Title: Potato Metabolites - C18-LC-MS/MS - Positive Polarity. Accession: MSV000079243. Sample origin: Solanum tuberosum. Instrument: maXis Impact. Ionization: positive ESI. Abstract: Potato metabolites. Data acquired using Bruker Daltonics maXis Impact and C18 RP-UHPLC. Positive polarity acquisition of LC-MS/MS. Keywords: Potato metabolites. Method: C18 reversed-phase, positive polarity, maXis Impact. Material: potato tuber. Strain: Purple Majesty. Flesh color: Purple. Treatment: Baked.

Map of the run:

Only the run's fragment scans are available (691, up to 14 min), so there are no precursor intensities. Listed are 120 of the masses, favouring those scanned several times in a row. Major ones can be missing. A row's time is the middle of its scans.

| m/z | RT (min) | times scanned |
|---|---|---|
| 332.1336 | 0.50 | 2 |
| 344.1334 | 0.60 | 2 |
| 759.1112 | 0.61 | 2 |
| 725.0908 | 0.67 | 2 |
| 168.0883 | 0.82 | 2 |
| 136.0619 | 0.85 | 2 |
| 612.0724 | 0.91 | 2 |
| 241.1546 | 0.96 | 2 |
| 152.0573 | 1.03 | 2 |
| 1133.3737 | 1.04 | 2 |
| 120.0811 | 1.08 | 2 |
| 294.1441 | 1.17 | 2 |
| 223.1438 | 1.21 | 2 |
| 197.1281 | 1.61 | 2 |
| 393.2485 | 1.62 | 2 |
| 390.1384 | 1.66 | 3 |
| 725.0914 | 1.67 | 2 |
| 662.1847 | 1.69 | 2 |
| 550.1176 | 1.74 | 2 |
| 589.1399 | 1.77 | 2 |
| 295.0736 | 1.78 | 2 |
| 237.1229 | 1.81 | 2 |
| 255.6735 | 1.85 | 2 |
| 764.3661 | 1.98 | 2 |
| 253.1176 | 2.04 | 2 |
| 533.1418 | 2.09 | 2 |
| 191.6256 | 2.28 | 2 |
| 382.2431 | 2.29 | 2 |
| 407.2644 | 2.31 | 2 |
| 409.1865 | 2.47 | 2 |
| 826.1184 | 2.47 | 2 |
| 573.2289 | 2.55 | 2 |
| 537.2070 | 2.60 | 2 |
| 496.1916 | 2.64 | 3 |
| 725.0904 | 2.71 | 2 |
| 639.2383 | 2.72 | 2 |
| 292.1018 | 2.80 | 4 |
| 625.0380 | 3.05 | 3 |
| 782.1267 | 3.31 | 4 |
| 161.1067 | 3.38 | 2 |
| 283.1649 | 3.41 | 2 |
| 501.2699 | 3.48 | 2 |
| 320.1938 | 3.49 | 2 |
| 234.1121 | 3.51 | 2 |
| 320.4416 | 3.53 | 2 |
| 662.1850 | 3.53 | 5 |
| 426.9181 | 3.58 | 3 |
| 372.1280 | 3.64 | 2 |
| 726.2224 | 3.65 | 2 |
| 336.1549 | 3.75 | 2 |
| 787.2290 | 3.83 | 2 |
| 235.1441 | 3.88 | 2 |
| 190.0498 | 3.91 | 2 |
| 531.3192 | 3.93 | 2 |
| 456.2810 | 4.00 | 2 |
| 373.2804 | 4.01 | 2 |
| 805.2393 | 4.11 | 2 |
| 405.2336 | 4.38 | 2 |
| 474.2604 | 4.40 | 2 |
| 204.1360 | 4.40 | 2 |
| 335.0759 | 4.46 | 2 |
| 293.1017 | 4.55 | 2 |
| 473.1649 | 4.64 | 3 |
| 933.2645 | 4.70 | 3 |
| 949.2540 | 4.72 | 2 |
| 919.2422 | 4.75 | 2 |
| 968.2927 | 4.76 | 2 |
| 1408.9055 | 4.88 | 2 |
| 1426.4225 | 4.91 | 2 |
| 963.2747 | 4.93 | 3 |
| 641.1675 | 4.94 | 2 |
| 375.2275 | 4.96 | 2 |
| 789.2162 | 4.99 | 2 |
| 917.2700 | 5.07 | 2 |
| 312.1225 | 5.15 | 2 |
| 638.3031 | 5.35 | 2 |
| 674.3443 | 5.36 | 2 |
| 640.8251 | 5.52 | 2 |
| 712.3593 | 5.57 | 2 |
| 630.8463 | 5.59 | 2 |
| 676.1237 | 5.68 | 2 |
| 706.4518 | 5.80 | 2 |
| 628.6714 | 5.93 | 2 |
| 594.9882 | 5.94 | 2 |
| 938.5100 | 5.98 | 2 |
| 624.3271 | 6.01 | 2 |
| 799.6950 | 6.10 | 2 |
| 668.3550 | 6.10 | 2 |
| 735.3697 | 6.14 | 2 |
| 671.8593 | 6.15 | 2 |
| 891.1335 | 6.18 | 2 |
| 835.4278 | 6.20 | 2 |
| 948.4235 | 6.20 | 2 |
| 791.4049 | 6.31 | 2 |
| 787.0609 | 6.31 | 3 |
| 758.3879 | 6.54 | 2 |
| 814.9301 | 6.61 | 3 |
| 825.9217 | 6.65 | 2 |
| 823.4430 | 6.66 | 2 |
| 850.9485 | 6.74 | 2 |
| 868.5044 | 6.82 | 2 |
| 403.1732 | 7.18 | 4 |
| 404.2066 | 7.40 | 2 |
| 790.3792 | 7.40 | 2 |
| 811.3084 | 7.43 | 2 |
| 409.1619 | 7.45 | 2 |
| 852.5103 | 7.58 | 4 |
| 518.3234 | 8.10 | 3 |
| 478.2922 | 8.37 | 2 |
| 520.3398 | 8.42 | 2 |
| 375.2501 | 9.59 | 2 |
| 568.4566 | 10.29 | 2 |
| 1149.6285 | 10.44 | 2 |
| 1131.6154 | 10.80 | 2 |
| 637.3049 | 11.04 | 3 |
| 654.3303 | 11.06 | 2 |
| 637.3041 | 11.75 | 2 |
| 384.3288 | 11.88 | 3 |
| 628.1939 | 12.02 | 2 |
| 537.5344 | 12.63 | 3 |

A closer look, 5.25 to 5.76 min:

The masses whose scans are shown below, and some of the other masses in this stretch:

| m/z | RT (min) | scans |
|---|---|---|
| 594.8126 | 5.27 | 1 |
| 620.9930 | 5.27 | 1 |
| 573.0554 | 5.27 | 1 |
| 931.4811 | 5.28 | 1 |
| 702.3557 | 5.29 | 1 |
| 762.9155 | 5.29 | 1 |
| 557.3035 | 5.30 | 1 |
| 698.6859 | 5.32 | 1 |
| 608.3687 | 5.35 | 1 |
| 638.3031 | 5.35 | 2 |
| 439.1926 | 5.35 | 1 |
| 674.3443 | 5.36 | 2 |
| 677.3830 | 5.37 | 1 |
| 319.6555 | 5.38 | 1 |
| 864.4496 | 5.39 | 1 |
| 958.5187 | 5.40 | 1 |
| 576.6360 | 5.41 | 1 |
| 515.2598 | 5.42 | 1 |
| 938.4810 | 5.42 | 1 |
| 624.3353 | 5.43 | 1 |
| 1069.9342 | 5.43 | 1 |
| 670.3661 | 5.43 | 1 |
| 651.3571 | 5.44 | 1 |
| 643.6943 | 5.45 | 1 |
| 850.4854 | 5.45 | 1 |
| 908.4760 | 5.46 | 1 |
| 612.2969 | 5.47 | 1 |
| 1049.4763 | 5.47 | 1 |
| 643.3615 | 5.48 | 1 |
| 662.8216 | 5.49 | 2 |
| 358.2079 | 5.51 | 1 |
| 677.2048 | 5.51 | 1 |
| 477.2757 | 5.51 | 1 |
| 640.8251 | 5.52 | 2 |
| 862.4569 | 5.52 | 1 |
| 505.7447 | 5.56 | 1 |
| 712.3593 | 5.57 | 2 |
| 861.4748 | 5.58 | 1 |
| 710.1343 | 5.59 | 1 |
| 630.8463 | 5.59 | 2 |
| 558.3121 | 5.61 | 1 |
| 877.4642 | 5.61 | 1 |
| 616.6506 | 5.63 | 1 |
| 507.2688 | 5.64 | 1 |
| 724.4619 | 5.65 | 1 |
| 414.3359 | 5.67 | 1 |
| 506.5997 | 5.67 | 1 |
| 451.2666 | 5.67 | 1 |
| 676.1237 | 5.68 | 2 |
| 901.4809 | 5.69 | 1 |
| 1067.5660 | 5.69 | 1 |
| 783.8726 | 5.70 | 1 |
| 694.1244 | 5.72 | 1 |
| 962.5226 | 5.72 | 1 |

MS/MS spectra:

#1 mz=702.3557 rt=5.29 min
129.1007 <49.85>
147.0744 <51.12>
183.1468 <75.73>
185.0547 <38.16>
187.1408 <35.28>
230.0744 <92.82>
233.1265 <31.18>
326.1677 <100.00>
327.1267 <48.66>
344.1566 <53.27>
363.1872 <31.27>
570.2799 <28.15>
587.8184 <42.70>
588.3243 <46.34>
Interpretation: Formula: undetermined. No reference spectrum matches.

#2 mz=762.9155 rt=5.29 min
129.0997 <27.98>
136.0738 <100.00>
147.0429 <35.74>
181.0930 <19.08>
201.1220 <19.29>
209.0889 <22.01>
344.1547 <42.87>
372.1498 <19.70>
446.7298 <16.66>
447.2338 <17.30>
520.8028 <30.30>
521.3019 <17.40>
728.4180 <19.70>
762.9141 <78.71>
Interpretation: Formula: undetermined. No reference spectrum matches.

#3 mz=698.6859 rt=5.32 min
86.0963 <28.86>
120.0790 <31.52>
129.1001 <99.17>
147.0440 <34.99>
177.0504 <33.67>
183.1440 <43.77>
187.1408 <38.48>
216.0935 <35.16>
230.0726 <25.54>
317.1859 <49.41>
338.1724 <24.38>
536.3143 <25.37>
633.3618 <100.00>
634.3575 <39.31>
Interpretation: By mass alone: 86.0963 C5H12N+. Often a marker: 86.0963 (leucine or isoleucine immonium); isomers are possible. Formula: undetermined. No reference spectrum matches.

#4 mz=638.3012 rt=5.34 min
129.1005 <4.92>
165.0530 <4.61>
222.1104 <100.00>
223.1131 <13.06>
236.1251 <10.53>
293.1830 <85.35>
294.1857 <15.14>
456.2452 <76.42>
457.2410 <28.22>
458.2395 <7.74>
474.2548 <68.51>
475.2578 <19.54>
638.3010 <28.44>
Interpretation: [M+H]+ of C34H43N3O9; best candidate, uncertain: O=C(CCc1ccc(O)c(O)c1)NCCCCN(CCCNC(=O)CCc1ccc(O)c(O)c1)C(=O)CCc1ccc(O)c(O)c1.
Assigned peaks: 236.1251: C8H18N3O5+ | 457.2410: C23H37O9+ loss of C11H7N3 | 458.2395: C22H36NO9+ loss of C12H8N2 | 474.2548: C32H32N3O+ | 638.3010: precursor
Possible structures for C34H43N3O9 [M+H]+ (probability): O=C(CCc1ccc(O)c(O)c1)NCCCCN(CCCNC(=O)CCc1ccc(O)c(O)c1)C(=O)CCc1ccc(O)c(O)c1: 52% | O=C(CCc1ccc(O)c(O)c1)NCCCNCCCCN(C(=O)CCc1ccc(O)c(O)c1)C(=O)CCc1ccc(O)c(O)c1 (in silico): 3% | none of these: 45%

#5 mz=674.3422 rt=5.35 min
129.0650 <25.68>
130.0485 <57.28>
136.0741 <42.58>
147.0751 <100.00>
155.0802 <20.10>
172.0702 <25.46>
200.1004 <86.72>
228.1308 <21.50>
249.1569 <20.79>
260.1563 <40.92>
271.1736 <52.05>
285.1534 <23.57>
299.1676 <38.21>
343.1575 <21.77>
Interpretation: By mass alone: 172.0702 C6H10N3O3+, 147.0751 C5H11N2O3+. Formula: undetermined. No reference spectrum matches.

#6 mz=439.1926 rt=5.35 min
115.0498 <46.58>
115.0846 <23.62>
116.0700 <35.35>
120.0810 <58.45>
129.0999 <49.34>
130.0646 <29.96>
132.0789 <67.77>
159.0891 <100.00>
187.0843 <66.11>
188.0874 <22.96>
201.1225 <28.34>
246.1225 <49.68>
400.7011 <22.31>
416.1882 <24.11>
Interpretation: By mass alone: 116.0700 C5H10NO2+. Formula: undetermined. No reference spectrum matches.

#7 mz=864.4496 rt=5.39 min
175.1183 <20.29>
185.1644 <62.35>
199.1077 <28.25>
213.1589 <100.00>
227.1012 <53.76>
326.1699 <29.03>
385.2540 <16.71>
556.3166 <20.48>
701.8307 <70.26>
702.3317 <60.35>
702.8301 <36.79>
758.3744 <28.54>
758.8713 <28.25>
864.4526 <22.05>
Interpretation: Formula: undetermined. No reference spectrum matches.

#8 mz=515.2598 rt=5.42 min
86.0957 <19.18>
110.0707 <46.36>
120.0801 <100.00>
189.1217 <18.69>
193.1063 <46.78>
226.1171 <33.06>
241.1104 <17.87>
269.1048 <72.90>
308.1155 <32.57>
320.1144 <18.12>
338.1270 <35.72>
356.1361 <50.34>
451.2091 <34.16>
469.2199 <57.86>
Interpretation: Mass differences fit C2H6O to 469.2199. By mass alone: 86.0957 C5H12N+. Often a marker: 86.0957 (leucine or isoleucine immonium); isomers are possible. Formula: undetermined. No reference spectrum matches.

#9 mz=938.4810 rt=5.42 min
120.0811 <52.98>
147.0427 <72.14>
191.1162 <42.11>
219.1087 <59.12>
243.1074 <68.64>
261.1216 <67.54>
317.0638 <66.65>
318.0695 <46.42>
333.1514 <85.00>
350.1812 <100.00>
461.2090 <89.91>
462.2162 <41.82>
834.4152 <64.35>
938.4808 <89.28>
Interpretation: Formula: undetermined. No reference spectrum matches.

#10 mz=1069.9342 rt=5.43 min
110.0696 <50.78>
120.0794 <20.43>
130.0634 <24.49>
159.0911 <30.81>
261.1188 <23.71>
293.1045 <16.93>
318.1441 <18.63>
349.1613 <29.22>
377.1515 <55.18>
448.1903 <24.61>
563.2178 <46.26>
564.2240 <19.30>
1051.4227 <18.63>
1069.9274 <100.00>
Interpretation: Formula: undetermined. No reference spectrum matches.

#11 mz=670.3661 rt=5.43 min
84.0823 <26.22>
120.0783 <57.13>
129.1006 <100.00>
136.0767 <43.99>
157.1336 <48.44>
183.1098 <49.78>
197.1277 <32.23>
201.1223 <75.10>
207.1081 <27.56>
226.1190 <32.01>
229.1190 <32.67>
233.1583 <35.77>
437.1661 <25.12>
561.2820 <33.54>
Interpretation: By mass alone: 136.0767 C8H10NO+. Often a marker: 136.0767 (tyrosine immonium); isomers are possible. Formula: undetermined. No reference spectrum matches.

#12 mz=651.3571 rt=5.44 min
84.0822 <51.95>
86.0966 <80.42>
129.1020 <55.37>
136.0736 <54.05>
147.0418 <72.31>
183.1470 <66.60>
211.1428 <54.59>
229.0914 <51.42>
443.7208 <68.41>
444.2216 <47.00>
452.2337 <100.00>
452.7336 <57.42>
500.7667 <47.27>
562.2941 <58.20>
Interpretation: By mass alone: 86.0966 C5H12N+. Often a marker: 86.0966 (leucine or isoleucine immonium); isomers are possible. Formula: undetermined. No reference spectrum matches.

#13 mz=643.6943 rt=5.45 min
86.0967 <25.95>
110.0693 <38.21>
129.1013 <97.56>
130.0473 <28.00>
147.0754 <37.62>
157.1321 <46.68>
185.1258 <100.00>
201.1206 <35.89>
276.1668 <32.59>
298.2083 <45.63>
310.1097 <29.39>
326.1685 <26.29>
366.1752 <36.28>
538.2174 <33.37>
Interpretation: By mass alone: 147.0754 C5H11N2O3+, 86.0967 C5H12N+. Often a marker: 86.0967 (leucine or isoleucine immonium); isomers are possible. Formula: undetermined. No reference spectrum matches.

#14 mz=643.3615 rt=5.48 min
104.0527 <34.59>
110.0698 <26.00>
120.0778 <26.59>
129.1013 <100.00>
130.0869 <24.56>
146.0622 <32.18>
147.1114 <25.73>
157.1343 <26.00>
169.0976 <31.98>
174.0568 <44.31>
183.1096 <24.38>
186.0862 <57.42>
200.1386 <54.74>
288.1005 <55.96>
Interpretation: By mass alone: 157.1343 C8H17N2O+, 147.1114 C6H15N2O2+. Formula: undetermined. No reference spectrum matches.

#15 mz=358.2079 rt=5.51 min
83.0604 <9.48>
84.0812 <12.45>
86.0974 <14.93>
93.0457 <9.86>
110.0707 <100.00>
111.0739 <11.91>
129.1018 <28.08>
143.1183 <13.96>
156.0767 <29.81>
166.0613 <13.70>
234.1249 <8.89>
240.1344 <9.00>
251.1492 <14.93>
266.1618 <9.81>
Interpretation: By mass alone: 86.0974 C5H12N+, 84.0812 C5H10N+, 83.0604 C4H7N2+. Formula: undetermined. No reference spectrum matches.

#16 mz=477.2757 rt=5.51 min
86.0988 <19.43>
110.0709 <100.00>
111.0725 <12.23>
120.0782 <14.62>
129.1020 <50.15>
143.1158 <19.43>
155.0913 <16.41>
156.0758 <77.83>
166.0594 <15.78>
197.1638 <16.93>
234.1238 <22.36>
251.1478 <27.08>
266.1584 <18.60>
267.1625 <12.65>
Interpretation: Formula: undetermined. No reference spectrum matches.

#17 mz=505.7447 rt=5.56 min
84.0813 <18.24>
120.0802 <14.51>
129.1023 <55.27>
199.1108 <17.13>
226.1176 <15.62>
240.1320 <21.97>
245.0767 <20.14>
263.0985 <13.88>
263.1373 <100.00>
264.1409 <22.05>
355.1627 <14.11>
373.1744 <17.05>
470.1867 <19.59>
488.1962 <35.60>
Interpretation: By mass alone: 84.0813 C5H10N+. Often a marker: 84.0813 (lysine or pipecolate immonium); isomers are possible. Formula: undetermined. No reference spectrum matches.

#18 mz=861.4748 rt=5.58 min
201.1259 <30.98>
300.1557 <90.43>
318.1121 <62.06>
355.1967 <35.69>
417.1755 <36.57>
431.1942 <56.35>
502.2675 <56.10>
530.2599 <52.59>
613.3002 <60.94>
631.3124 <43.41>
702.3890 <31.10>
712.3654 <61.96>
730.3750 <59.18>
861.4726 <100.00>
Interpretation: C38H69N8O12S+; most likely C38H68N8O12S as [M+H]+. No structure assigned. Likely class: Carboxylic acids and derivatives.
Assigned peaks: 712.3654: C32H54N7O9S+ loss of C6H15NO3 | 730.3750: C32H56N7O10S+ loss of C6H13NO2 | 861.4726: precursor

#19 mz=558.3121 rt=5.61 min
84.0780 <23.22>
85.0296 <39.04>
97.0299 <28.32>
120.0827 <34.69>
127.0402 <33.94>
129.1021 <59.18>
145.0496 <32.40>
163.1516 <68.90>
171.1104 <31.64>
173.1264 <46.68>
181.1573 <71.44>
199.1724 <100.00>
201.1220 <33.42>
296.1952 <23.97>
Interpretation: The ion is C24H48NO13+. This scan alone may not settle the call. Much of the strong signal is not assigned to this ion.

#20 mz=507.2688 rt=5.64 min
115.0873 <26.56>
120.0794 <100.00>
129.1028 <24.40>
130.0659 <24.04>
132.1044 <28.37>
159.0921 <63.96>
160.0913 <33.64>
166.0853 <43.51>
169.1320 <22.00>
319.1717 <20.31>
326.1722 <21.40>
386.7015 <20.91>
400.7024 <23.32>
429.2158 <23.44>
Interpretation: By mass alone: 130.0659 C9H8N+, 115.0873 C5H11N2O+. Often a marker: 130.0659 (indole methylene); isomers are possible. Formula: undetermined. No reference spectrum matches.

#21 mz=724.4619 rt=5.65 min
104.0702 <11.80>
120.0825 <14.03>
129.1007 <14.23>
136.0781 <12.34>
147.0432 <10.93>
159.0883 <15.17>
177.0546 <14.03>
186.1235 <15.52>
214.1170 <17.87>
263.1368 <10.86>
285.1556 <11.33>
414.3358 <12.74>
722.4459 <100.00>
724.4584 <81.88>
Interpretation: By mass alone: 104.0702 C4H10NO2+. Formula: undetermined. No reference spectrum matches.

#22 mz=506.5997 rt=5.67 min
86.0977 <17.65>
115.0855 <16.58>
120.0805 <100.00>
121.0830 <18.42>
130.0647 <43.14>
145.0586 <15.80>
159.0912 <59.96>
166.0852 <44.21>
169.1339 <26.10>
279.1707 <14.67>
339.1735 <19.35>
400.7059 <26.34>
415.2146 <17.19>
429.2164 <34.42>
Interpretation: By mass alone: 115.0855 C5H11N2O+. Formula: undetermined. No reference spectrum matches.

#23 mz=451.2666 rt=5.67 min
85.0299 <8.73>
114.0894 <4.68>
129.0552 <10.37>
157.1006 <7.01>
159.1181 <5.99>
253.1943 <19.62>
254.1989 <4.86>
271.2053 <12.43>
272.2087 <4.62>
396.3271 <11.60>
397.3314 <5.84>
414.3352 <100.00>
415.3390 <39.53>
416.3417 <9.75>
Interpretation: Tentative composition C21H35N6O5+. This spectrum alone may not be enough to confirm it. Much of the strong signal is not assigned to this ion.

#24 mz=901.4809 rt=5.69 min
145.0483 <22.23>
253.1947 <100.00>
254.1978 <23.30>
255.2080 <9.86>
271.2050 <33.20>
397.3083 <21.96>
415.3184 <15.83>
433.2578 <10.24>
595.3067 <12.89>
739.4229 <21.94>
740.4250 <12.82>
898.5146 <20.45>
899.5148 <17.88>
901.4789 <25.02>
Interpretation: Tentatively CC(CCC1(O)OC2CC3C4CC=C5CC(OC6OC(CO)C(OC7OC(CO)C(O)C(O)C7O)C(O)C6O)CCC5(C)C4CCC3(C)C2C1C)COC1OC(CO)C(O)C(O)C1O or a related isomer (C45H74O19, [M+H-H2O]+). Likely class: Steroids and steroid derivatives.
Assigned peaks: 145.0483: C6H9O4+ | 253.1947: C19H25+ | 271.2050: C19H27O+ | 397.3083: C27H41O2+ | 415.3184: C27H43O3+ | 433.2578: C25H37O6+ | 595.3067: C31H47O11+ | 739.4229: C39H63O13+ loss of C6H10O5 | 901.4789: precursor
Possible structures for C45H74O19 [M+H-H2O]+ (probability): CC(CCC1(O)OC2CC3C4CC=C5CC(OC6OC(CO)C(O)C(O)C6OC6OC(CO)C(O)C(O)C6O)CCC5(C)C4CCC3(C)C2C1C)COC1OC(CO)C(O)C(O)C1O: 4% | Melongoside O, CC(CCC1(O)OC2CC3C4CC=C5CC(OC6OC(CO)C(O)C(OC7OC(CO)C(O)C(O)C7O)C6O)CCC5(C)C4CCC3(C)C2C1C)COC1OC(CO)C(O)C(O)C1O: 4% | CC(CCC1(O)OC2CC3C4CC=C5CC(OC6OC(CO)C(OC7OC(CO)C(O)C(O)C7O)C(O)C6O)CCC5(C)C4CCC3(C)C2C1C)COC1OC(CO)C(O)C(O)C1O: 4% | none of these: 88%

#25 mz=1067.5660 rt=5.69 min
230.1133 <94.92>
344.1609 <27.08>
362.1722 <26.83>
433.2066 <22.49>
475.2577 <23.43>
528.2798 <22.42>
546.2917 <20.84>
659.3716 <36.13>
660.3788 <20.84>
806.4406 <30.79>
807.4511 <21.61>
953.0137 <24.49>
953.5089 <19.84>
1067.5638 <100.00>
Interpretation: C51H87O23+; most likely C51H86O23 as [M+H]+. No structure assigned. This scan alone may not settle the call.
Assigned peaks: 433.2066: C20H33O10+ | 807.4511: C36H71O19+ | 1067.5638: precursor

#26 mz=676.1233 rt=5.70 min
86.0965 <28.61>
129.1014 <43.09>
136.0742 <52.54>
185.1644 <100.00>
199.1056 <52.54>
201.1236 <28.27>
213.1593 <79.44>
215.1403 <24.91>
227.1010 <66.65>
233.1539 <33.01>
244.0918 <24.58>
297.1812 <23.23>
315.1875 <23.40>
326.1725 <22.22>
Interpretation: By mass alone: 86.0965 C5H12N+. Often a marker: 86.0965 (leucine or isoleucine immonium); isomers are possible. Formula: undetermined. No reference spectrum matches.

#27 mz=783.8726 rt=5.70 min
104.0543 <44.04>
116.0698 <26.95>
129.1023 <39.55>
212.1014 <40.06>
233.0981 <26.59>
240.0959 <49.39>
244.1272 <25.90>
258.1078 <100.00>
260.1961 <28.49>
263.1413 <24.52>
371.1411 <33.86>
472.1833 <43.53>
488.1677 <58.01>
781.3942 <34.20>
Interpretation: By mass alone: 116.0698 C5H10NO2+. Formula: undetermined. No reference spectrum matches.

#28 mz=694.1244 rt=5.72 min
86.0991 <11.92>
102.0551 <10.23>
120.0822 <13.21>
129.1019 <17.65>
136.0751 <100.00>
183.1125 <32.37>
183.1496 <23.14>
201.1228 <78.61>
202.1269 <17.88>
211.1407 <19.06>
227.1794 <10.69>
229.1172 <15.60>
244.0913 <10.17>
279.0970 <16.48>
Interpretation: By mass alone: 102.0551 C4H8NO2+. Formula: undetermined. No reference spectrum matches.

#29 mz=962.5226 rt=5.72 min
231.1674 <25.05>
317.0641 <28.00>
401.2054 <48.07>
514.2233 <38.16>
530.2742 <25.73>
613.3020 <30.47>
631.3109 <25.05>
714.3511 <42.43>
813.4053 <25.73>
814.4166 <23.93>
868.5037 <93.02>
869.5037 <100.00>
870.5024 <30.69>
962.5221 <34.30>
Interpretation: C42H76N9O14S+; most likely C42H75N9O14S as [M+H]+. No structure assigned. This scan alone may not settle the call.

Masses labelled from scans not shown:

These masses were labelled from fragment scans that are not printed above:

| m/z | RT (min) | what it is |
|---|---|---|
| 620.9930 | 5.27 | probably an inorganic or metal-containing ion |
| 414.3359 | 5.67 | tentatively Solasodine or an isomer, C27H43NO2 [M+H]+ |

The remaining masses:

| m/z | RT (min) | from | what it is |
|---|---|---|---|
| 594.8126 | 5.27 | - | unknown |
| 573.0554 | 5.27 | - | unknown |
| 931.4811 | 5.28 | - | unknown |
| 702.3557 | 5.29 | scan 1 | unknown |
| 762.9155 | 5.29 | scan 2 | unknown |
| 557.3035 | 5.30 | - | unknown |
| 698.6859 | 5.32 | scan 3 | unknown |
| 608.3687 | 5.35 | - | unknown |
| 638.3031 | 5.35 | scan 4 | tentatively O=C(CCc1ccc(O)c(O)c1)NCCCCN(CCCNC(=O)CCc1ccc(O)c(O)c1)C(=O)CCc1ccc(O)c(O)c1, C34H43N3O9 [M+H]+ |
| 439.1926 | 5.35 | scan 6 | unknown |
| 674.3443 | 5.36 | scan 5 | unknown |
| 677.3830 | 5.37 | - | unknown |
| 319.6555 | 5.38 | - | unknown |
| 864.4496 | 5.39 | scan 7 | unknown |
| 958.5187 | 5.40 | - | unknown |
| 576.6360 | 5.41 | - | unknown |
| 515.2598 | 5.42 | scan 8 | unknown |
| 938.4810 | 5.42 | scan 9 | unknown |
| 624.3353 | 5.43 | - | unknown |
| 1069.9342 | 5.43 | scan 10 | unknown |
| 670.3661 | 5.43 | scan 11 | unknown |
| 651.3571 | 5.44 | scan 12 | unknown |
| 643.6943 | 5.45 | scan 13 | unknown |
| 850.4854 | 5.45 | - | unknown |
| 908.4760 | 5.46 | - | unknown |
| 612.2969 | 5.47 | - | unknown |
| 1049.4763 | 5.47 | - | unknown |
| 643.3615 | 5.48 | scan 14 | unknown |
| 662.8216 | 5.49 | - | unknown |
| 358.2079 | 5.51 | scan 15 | unknown |
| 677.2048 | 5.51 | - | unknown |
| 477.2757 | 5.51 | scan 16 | unknown |
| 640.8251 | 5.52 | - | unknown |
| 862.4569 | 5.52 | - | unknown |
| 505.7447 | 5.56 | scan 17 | unknown |
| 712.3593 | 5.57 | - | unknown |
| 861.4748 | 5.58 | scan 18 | probably C38H68N8O12S [M+H]+ |
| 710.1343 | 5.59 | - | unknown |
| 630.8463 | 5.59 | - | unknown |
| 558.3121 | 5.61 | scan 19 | probably C24H48NO13+ (the spectrum may be mixed) |
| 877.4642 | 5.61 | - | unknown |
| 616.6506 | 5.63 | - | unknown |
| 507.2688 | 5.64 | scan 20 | unknown |
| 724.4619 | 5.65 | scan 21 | unknown |
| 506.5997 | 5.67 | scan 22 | unknown |
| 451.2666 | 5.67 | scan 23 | tentatively C21H35N6O5+ (the spectrum may be mixed) |
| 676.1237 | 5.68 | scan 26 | unknown |
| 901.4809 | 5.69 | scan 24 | tentatively CC(CCC1(O)OC2CC3C4CC=C5CC(OC6OC(CO)C(OC7OC(CO)C(O)C(O)C7O)C(O)C6O)CCC5(C)C4CCC3(C)C2C1C)COC1OC(CO)C(O)C(O)C1O or an isomer, C45H74O19 [M+H-H2O]+ |
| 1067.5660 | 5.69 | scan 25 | probably C51H86O23 [M+H]+ |
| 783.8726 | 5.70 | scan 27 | unknown |
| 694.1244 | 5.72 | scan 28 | unknown |
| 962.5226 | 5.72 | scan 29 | probably C42H75N9O14S [M+H]+ |